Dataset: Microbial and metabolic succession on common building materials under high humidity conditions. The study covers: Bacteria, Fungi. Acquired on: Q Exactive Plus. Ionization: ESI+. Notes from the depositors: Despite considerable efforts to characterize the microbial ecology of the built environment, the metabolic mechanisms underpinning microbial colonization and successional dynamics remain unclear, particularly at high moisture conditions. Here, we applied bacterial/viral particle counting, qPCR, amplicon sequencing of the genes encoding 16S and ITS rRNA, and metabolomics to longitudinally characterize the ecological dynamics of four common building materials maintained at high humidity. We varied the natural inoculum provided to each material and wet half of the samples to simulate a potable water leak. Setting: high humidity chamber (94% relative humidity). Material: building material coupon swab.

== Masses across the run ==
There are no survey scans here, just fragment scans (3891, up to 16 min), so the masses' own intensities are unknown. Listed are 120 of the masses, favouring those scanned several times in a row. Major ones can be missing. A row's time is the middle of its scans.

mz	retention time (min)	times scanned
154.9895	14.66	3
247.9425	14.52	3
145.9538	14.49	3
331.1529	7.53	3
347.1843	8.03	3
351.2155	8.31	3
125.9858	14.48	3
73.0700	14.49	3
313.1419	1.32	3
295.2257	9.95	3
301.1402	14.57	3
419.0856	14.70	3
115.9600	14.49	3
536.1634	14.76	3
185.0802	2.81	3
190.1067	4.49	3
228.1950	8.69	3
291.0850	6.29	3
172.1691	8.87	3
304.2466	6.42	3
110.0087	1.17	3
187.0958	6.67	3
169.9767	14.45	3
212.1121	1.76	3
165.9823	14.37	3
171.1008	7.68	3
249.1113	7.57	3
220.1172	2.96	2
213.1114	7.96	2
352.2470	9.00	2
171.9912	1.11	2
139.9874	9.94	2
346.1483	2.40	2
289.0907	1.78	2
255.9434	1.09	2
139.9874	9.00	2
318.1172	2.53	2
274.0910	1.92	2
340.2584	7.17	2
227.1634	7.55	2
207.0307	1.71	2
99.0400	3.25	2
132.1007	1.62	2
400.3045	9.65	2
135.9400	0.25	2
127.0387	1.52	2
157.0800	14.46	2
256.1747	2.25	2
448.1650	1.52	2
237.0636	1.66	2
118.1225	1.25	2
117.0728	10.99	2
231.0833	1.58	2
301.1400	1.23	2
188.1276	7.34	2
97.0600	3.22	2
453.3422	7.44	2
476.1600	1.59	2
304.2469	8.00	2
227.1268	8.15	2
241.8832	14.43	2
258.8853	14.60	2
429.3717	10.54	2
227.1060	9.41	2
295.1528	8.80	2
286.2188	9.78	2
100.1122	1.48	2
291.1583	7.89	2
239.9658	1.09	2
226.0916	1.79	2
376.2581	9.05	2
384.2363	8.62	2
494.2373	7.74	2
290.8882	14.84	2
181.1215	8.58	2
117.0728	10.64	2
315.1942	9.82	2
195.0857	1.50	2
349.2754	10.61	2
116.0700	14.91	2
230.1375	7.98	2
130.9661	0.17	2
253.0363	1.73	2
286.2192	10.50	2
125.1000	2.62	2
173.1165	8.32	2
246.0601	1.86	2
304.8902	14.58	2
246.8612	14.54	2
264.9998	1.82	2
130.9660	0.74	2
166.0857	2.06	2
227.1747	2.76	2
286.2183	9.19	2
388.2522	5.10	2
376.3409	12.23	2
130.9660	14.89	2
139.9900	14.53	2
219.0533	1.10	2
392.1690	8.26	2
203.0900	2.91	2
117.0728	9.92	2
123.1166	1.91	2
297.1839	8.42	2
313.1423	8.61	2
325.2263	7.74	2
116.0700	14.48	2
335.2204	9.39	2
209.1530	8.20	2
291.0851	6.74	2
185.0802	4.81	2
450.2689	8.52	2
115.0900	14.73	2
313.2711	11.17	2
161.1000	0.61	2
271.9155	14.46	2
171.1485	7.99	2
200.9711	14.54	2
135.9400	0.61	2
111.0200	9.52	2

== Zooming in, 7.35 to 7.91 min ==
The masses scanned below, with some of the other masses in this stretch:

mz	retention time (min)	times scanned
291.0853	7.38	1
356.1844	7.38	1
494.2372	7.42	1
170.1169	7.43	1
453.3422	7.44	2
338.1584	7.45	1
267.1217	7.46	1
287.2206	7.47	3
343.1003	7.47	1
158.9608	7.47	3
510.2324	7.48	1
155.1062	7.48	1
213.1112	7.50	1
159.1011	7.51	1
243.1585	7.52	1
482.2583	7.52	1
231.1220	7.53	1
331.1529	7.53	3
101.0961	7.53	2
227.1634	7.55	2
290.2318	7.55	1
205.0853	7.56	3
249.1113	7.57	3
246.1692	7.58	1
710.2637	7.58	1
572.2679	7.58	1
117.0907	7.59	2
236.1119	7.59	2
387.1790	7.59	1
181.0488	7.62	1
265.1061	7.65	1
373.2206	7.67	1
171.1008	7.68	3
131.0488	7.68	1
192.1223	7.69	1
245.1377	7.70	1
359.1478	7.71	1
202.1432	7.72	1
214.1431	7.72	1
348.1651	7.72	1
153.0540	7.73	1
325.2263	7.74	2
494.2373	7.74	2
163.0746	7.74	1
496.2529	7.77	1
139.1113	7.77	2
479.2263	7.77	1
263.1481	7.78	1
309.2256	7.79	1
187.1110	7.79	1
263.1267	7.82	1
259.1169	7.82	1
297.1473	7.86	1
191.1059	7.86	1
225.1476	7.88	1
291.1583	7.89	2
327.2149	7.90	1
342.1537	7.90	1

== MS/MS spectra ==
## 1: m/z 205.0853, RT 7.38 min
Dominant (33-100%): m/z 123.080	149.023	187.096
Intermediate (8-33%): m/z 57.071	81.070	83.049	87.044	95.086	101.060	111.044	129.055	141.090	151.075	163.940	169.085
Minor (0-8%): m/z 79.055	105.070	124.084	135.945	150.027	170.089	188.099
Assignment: [M+H-H2O]+ of C12H14O4; best candidate, uncertain: Monobutyl phthalate, CCCCOC(=O)c1ccccc1C(=O)O. Confidence 0.58.
Ranked candidates for C12H14O4 [M+H-H2O]+: Monobutyl phthalate, CCCCOC(=O)c1ccccc1C(=O)O: 0.58 | something else: 0.42
Fragment ions: m/z 57.071 C4H9+ | m/z 81.070 C6H9+ | m/z 83.049 C5H7O+ | m/z 87.044 C4H7O2+ | m/z 101.060 C5H9O2+ | m/z 111.044 C6H7O2+ | m/z 123.080 C8H11O+ | m/z 129.055 C6H9O3+ | m/z 149.023 C8H5O3+ | m/z 151.075 C9H11O2+

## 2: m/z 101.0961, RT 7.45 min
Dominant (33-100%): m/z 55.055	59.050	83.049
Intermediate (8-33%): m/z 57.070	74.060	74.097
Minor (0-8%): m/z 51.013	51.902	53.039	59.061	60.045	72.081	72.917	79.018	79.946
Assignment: Ion C6H13O+, likely [M+H]+ of C6H12O; structure open. Confidence 0.73.
Ranked candidates for C6H12O [M+H]+: Methyl isobutyl ketone, CC(=O)CC(C)C: 0.46 | something else: 0.54
Fragment ions: m/z 53.039 C4H5+ | m/z 55.055 C4H7+ | m/z 57.070 C4H9+ | m/z 59.050 C3H7O+

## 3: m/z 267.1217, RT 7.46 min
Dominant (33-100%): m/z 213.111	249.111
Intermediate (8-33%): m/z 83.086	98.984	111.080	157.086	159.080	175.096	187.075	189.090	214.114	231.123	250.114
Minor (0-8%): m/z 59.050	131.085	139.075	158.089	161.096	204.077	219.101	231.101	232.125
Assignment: Ion C14H19O5+, likely [M+H]+ of C14H18O5; structure open. Confidence 0.96.
Ranked candidates for C14H18O5 [M+H]+: 3-methoxyl-botryosphaerone D, CCc1c(OC)cc2c(c1O)C(=O)CC(OC)C2O: 0.09 | COc1cc2c(c(O)c1C(C)OC)C(=O)CCC2O: 0.03 | something else: 0.88
Fragment ions: m/z 83.086 C6H11+ | m/z 111.080 C7H11O+ | m/z 131.085 C10H11+ | m/z 157.086 C8H13O3+ | m/z 159.080 C11H11O+ | m/z 161.096 C11H13O+ | m/z 175.096 C8H15O4+ | m/z 187.075 C12H11O2+ | m/z 189.090 C12H13O2+ | m/z 213.111 C11H17O4+ | m/z 219.101 C13H15O3+ | m/z 231.101 C14H15O3+ | m/z 249.111 C14H17O4+

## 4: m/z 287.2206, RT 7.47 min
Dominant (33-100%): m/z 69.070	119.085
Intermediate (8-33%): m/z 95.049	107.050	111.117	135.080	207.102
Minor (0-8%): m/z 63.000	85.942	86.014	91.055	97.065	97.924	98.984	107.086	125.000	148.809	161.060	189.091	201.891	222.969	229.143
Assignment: Likely 2,2,4-Trimethyl-1,3-pentadienol diisobutyrate, CC(C)C(=O)OCC(C)(C)C(OC(=O)C(C)C)C(C)C (C16H30O4, [M+H]+). Confidence 0.80.
Ranked candidates for C16H30O4 [M+H]+: 2,2,4-Trimethyl-1,3-pentadienol diisobutyrate, CC(C)C(=O)OCC(C)(C)C(OC(=O)C(C)C)C(C)C: 0.80 | something else: 0.20
Fragment ions: m/z 69.070 C5H9+ | m/z 95.049 C6H7O+ | m/z 107.050 C7H7O+ | m/z 111.117 C8H15+ | m/z 119.085 C9H11+ | m/z 135.080 C9H11O+ | m/z 229.143 C12H21O4+

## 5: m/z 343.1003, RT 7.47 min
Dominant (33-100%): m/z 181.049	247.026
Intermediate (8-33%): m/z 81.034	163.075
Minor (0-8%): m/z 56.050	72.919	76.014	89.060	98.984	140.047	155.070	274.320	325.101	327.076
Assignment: [M+H-H2O]+ of C15H20O10; a weak lead is COc1cc(C(=O)OCC2OC(O)C(O)C(O)C2O)cc(OC)c1O or something close to it. Confidence 0.68.
Fragment ions: m/z 81.034 C5H5O+ | m/z 89.060 C4H9O2+ | m/z 155.070 C8H11O3+ | m/z 163.075 C10H11O2+ | m/z 181.049 C9H9O4+

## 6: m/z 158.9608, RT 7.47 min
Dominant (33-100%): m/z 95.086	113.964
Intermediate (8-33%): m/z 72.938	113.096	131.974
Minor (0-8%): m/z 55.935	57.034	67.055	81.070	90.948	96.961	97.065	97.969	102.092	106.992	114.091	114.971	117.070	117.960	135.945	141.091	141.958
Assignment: Reads as inorganic or metal-containing ion. Confidence 0.80.

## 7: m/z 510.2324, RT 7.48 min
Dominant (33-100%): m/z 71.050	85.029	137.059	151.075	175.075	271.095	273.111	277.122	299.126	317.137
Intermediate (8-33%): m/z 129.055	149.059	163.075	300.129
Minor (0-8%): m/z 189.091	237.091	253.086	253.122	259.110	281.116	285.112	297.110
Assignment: Level 3: C25H32O10 | [M+NH4]+ | Massonianoside B or isomer | COc1cc(C2Oc3c(O)cc(CCCO)cc3C2CO)ccc1OC1OC(C)C(O)C(O)C1O. (Phenylpropanoids and polyketides / 2-arylbenzofuran flavonoids).
Fragment ions: m/z 71.050 C4H7O+ | m/z 85.029 C4H5O2+ | m/z 129.055 C6H9O3+ | m/z 137.059 C8H9O2+ | m/z 149.059 C9H9O2+ | m/z 151.075 C9H11O2+ | m/z 163.075 C10H11O2+ | m/z 175.075 C11H11O2+ | m/z 189.091 C12H13O2+ | m/z 253.122 C17H17O2+ | m/z 271.095 C16H15O4+ | m/z 273.111 C16H17O4+ | m/z 285.112 C17H17O4+ | m/z 299.126 C18H19O4+ | m/z 317.137 C18H21O5+

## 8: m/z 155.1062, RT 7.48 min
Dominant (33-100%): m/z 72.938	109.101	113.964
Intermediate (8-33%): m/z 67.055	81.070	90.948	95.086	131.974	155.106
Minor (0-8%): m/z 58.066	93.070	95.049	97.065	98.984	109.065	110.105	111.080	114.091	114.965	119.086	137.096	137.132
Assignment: Ion C9H15O2+, likely [M+H]+ of C9H14O2; structure open. Some main peaks are unassigned, so the spectrum may be mixed.

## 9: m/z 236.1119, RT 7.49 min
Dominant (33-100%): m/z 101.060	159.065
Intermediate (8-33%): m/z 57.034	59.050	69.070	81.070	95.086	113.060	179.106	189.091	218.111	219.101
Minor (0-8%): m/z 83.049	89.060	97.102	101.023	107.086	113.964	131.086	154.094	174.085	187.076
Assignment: Ion C9H18NO6+, likely [M+NH4]+ of C9H14O6; structure open. Confidence 0.94.
Ranked candidates for C9H14O6 [M+NH4]+: 1,1-diacetyloxypropan-2-yl acetate, CC(=O)OC(C)C(OC(C)=O)OC(C)=O: 0.34 | triacetin, CC(=O)OCC(COC(C)=O)OC(C)=O: 0.19 | 3,3-diacetyloxypropyl acetate, CC(=O)OCCC(OC(C)=O)OC(C)=O: 0.04 | something else: 0.43
Fragment ions: m/z 57.034 C3H5O+ | m/z 59.050 C3H7O+ | m/z 69.070 C5H9+ | m/z 81.070 C6H9+ | m/z 83.049 C5H7O+ | m/z 89.060 C4H9O2+ | m/z 95.086 C7H11+ | m/z 97.102 C7H13+ | m/z 101.023 C4H5O3+ | m/z 101.060 C5H9O2+ | m/z 107.086 C8H11+ | m/z 113.060 C6H9O2+ | m/z 159.065 C7H11O4+

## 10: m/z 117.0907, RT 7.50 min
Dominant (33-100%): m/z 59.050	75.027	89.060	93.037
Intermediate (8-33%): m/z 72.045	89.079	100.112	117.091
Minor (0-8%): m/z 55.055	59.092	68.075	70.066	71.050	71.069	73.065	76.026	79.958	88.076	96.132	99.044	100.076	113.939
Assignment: Ion C6H13O2+, likely [M+H]+ of C6H12O2; structure open. Some main peaks are unassigned, so the spectrum may be mixed.

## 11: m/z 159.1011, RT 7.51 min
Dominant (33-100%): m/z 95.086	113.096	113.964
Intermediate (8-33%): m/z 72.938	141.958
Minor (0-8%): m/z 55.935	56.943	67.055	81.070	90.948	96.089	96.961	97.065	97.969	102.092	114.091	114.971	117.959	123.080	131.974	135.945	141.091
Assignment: Ion C8H15O3+, likely [M+H]+ of C8H14O3; structure open. Confidence 0.95.
Fragment ions: m/z 95.086 C7H11+ | m/z 113.096 C7H13O+ | m/z 141.091 C8H13O2+

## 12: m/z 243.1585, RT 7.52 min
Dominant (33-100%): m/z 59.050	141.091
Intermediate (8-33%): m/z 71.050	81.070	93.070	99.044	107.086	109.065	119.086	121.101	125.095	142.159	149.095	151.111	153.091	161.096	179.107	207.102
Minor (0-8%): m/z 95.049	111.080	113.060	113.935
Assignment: Best ion formula, uncertain: C13H23O4+. Confidence 0.80.
Ranked candidates for C13H22O4 [M+H]+: C=C(C)C(O)CCC(=C)C1COC(C)(C)OO1: 0.15 | CCOC1OC(C)(C)C(C)(C#CC(C)(C)O)O1: 0.03 | CC1(C)OCC2OC(C(C)(C)C)=CC(O)C2O1: 0.03 | something else: 0.79
Fragment ions: m/z 59.050 C3H7O+ | m/z 71.050 C4H7O+ | m/z 81.070 C6H9+ | m/z 93.070 C7H9+ | m/z 95.049 C6H7O+ | m/z 99.044 C5H7O2+ | m/z 107.086 C8H11+ | m/z 109.065 C7H9O+ | m/z 111.080 C7H11O+ | m/z 113.060 C6H9O2+ | m/z 119.086 C9H11+ | m/z 121.101 C9H13+ | m/z 125.095 C8H13O+ | m/z 141.091 C8H13O2+ | m/z 151.111 C10H15O+ | m/z 153.091 C9H13O2+ | m/z 161.096 C11H13O+ | m/z 179.107 C11H15O2+

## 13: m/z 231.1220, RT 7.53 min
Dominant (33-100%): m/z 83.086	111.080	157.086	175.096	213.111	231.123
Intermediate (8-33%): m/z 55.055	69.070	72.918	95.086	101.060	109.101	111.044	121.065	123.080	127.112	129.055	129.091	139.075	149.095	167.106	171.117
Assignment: Composition C11H19O5+; not identified further. Confidence 0.99.
Fragment ions: m/z 55.055 C4H7+ | m/z 69.070 C5H9+ | m/z 83.086 C6H11+ | m/z 95.086 C7H11+ | m/z 101.060 C5H9O2+ | m/z 109.101 C8H13+ | m/z 111.044 C6H7O2+ | m/z 111.080 C7H11O+ | m/z 121.065 C8H9O+ | m/z 123.080 C8H11O+ | m/z 127.112 C8H15O+ | m/z 129.055 C6H9O3+ | m/z 129.091 C7H13O2+ | m/z 139.075 C8H11O2+ | m/z 149.095 C10H13O+ | m/z 157.086 C8H13O3+ | m/z 167.106 C10H15O2+ | m/z 175.096 C8H15O4+ | m/z 213.111 C11H17O4+ | m/z 231.123 C11H19O5+ precursor

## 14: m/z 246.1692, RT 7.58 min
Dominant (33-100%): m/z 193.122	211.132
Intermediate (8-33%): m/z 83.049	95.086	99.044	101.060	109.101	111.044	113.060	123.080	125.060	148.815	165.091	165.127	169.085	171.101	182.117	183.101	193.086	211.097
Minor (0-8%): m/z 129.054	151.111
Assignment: Ion C12H24NO4+, likely [M+NH4]+ of C12H20O4; structure open. Confidence 0.99.
Fragment ions: m/z 83.049 C5H7O+ | m/z 95.086 C7H11+ | m/z 99.044 C5H7O2+ | m/z 101.060 C5H9O2+ | m/z 109.101 C8H13+ | m/z 111.044 C6H7O2+ | m/z 113.060 C6H9O2+ | m/z 123.080 C8H11O+ | m/z 125.060 C7H9O2+ | m/z 129.054 C6H9O3+ | m/z 151.111 C10H15O+ | m/z 165.091 C10H13O2+ | m/z 165.127 C11H17O+ | m/z 169.085 C9H13O3+ | m/z 171.101 C9H15O3+ | m/z 182.117 C10H16NO2+ | m/z 183.101 C10H15O3+ | m/z 193.122 C12H17O2+ | m/z 211.132 C12H19O3+

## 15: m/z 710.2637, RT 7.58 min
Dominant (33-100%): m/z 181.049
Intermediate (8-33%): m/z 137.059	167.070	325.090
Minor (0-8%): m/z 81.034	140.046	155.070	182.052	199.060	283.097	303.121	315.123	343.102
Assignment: Ion C33H44NO16+, likely [M+NH4]+ of C33H40O16; structure open. Confidence 0.99. Likely class: Tannins.
Fragment ions: m/z 137.059 C8H9O2+ | m/z 155.070 C8H11O3+ | m/z 167.070 C9H11O3+ | m/z 181.049 C9H9O4+ | m/z 199.060 C9H11O5+ | m/z 303.121 C17H19O5+ | m/z 325.090 C15H17O8+

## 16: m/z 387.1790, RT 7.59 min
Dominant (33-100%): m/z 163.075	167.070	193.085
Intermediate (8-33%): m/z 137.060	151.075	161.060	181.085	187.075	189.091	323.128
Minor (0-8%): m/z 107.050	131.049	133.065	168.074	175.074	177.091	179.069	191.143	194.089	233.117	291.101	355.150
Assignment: Composition C22H27O6+; not identified further. Confidence 0.95.
Ranked candidates for C22H28O7 [M+H-H2O]+: COCC=Cc1ccc(OC(CO)Cc2cc(OC)c(O)c(OC)c2)c(OC)c1 (in silico): 0.12 | COCC=Cc1ccc(OC(COC)C(O)c2ccc(O)c(OC)c2)c(OC)c1: 0.08 | something else: 0.80
Fragment ions: m/z 107.050 C7H7O+ | m/z 131.049 C9H7O+ | m/z 133.065 C9H9O+ | m/z 137.060 C8H9O2+ | m/z 151.075 C9H11O2+ | m/z 161.060 C10H9O2+ | m/z 163.075 C10H11O2+ | m/z 167.070 C9H11O3+ | m/z 175.074 C11H11O2+ | m/z 177.091 C11H13O2+ | m/z 179.069 C10H11O3+ | m/z 181.085 C10H13O3+ | m/z 187.075 C12H11O2+ | m/z 189.091 C12H13O2+ | m/z 191.143 C13H19O+ | m/z 193.085 C11H13O3+ | m/z 233.117 C14H17O3+ | m/z 291.101 C19H15O3+ | m/z 323.128 C20H19O4+

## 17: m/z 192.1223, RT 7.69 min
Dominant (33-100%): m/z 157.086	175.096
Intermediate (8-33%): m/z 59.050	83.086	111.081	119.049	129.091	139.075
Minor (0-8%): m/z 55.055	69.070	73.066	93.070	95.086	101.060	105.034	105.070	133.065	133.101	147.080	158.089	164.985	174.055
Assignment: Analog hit: gamma-Octanolactone | CCCCC1CCC(=O)O1 | [M+NH4]+ | delta +31.9898 | +O2. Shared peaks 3, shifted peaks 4. Ion C8H18NO4+, neutral C8H14O4. Treat the relationship as a lead only.
Fragment ions: m/z 55.055 C4H7+ | m/z 69.070 C5H9+ | m/z 83.086 C6H11+ | m/z 101.060 C5H9O2+ | m/z 129.091 C7H13O2+ | m/z 139.075 C8H11O2+ | m/z 157.086 C8H13O3+ | m/z 175.096 C8H15O4+

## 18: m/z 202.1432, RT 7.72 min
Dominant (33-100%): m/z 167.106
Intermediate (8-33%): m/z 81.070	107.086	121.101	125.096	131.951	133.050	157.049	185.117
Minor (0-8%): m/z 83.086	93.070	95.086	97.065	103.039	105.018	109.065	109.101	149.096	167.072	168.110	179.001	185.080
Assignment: Ion C10H20NO3+, likely [M+NH4]+ of C10H16O3; structure open. Confidence 0.93.
Fragment ions: m/z 81.070 C6H9+ | m/z 93.070 C7H9+ | m/z 95.086 C7H11+ | m/z 103.039 C4H7O3+ | m/z 107.086 C8H11+ | m/z 109.101 C8H13+ | m/z 121.101 C9H13+ | m/z 125.096 C8H13O+ | m/z 149.096 C10H13O+ | m/z 167.106 C10H15O2+ | m/z 185.117 C10H17O3+

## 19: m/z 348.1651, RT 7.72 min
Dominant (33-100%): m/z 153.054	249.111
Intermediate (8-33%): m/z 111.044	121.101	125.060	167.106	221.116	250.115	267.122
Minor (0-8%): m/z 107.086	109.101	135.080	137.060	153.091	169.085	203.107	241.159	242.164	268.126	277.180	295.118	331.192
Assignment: Best ion formula, uncertain: C15H26NO8+. Confidence 0.59.
Fragment ions: m/z 107.086 C8H11+ | m/z 111.044 C6H7O2+ | m/z 121.101 C9H13+ | m/z 125.060 C7H9O2+ | m/z 153.054 C8H9O3+ | m/z 153.091 C9H13O2+ | m/z 167.106 C10H15O2+ | m/z 203.107 C13H15O2+ | m/z 221.116 C13H17O3+ | m/z 249.111 C14H17O4+ | m/z 267.122 C14H19O5+ | m/z 295.118 C15H19O6+

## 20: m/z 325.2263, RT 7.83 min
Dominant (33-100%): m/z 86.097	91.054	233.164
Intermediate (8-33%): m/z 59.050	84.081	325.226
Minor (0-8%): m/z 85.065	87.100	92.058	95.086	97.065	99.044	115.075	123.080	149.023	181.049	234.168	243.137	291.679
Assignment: Composition C21H29N2O+; not identified further. Confidence 1.00. Likely class: Carboxylic acids and derivatives.
Fragment ions: m/z 59.050 C3H7O+ | m/z 84.081 C5H10N+ | m/z 86.097 C5H12N+ | m/z 91.054 C7H7+ | m/z 233.164 C14H21N2O+ | m/z 325.226 C21H29N2O+ precursor

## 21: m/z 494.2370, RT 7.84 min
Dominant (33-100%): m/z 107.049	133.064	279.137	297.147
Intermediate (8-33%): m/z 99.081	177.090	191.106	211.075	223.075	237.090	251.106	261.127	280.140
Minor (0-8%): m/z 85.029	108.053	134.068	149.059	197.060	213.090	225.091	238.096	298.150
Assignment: Ion C25H36NO9+, likely [M+NH4]+ of C25H32O9; structure open. Confidence 0.99.
Fragment ions: m/z 85.029 C4H5O2+ | m/z 99.081 C6H11O+ | m/z 107.049 C7H7O+ | m/z 133.064 C9H9O+ | m/z 177.090 C11H13O2+ | m/z 191.106 C12H15O2+ | m/z 211.075 C14H11O2+ | m/z 213.090 C14H13O2+ | m/z 223.075 C15H11O2+ | m/z 237.090 C16H13O2+ | m/z 251.106 C17H15O2+ | m/z 261.127 C19H17O+ | m/z 297.147 C19H21O3+

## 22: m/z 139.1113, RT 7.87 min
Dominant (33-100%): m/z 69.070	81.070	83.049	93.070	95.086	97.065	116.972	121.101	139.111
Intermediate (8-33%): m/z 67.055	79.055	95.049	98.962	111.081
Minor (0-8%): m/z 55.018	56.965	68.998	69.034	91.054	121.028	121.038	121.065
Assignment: Composition C9H15O+; not identified further. Confidence 1.00.
Ranked candidates for C9H14O [M+H]+: 2,4-Nonadienal, CCCCC=CC=CC=O: 0.15 | Isophorone, CC1=CC(=O)CC(C)(C)C1: 0.10 | CC(C)C1C=CC(=O)CC1: 0.04 | something else: 0.71
Fragment ions: m/z 55.018 C3H3O+ | m/z 67.055 C5H7+ | m/z 69.034 C4H5O+ | m/z 69.070 C5H9+ | m/z 79.055 C6H7+ | m/z 81.070 C6H9+ | m/z 83.049 C5H7O+ | m/z 91.054 C7H7+ | m/z 93.070 C7H9+ | m/z 95.049 C6H7O+ | m/z 95.086 C7H11+ | m/z 97.065 C6H9O+ | m/z 111.081 C7H11O+ | m/z 121.101 C9H13+ | m/z 139.111 C9H15O+ precursor

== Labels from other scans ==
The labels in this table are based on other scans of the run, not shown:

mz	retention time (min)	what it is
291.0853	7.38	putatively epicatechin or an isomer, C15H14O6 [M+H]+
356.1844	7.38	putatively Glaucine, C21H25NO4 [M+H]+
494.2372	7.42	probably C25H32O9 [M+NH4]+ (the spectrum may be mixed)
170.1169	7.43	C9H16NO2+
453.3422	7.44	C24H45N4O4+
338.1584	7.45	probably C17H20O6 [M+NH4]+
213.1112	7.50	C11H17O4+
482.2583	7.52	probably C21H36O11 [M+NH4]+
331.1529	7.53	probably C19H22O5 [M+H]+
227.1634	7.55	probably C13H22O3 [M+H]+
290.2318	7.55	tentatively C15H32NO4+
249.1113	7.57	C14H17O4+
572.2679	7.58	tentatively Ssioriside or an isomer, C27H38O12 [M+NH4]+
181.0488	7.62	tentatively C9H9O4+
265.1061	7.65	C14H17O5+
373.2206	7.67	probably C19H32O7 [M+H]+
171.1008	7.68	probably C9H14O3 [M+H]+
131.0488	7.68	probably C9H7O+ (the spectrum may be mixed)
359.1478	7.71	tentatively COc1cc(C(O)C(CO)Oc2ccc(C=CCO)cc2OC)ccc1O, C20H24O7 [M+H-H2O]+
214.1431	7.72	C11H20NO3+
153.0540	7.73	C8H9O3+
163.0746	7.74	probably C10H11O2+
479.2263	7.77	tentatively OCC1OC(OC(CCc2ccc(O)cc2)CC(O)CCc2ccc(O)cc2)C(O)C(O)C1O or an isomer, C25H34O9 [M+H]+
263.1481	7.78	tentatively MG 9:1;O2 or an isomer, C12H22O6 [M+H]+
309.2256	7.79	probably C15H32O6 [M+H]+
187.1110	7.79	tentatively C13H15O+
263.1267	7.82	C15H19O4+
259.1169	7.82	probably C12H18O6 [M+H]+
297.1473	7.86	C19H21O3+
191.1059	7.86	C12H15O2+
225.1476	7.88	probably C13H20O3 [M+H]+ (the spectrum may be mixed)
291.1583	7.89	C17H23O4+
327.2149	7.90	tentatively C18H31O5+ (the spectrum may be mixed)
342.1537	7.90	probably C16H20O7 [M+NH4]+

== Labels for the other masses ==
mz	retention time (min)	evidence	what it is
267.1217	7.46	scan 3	probably C14H18O5 [M+H]+
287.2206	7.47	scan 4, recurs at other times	likely 2,2,4-Trimethyl-1,3-pentadienol diisobutyrate, C16H30O4 [M+H]+, usually a lab contaminant (perhaps background, or a peak's tail)
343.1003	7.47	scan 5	tentatively COc1cc(C(=O)OCC2OC(O)C(O)C(O)C2O)cc(OC)c1O or an isomer, C15H20O10 [M+H-H2O]+
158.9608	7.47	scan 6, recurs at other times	probably an inorganic or metal-containing ion (perhaps background, or a peak's tail)
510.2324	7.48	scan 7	tentatively Massonianoside B or an isomer, C25H32O10 [M+NH4]+
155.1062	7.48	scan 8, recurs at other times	probably C9H14O2 [M+H]+ (the spectrum may be mixed) (perhaps background, or a peak's tail)
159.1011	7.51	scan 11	probably C8H14O3 [M+H]+
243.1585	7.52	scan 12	tentatively C13H23O4+
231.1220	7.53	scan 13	C11H19O5+
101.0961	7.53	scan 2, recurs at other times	probably C6H12O [M+H]+ (perhaps background, or a peak's tail)
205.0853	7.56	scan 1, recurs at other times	tentatively Monobutyl phthalate, C12H14O4 [M+H-H2O]+, usually a lab contaminant (perhaps background, or a peak's tail)
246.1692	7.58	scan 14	probably C12H20O4 [M+NH4]+
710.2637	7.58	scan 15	probably C33H40O16 [M+NH4]+
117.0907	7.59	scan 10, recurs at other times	probably C6H12O2 [M+H]+ (the spectrum may be mixed) (perhaps background, or a peak's tail)
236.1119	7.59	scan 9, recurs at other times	probably C9H14O6 [M+NH4]+ (perhaps background, or a peak's tail)
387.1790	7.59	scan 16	C22H27O6+
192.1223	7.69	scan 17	probably C8H14O4 [M+NH4]+
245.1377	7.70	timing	probably [M+H-H2O]+ of the molecule that gives 263.1481 (tentatively MG 9:1;O2 or an isomer)
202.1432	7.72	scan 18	probably C10H16O3 [M+NH4]+
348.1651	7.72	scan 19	tentatively C15H26NO8+
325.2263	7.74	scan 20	C21H29N2O+
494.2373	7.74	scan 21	probably C25H32O9 [M+NH4]+
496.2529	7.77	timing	probably [M+NH4]+ of the molecule that gives 479.2263 (C25H34O9)
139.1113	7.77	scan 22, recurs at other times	C9H15O+ (perhaps background, or a peak's tail)

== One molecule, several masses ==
- At 7.77 min, 2 masses probably come from one molecule, tentatively OCC1OC(OC(CCc2ccc(O)cc2)CC(O)CCc2ccc(O)cc2)C(O)C(O)C1O or an isomer (C25H34O9): 479.2263 [M+H]+ and 496.2529 [M+NH4]+.
- At 7.78 min, 2 masses probably come from one molecule, tentatively MG 9:1;O2 or an isomer (C12H22O6): 263.1481 [M+H]+ and 245.1377 [M+H-H2O]+.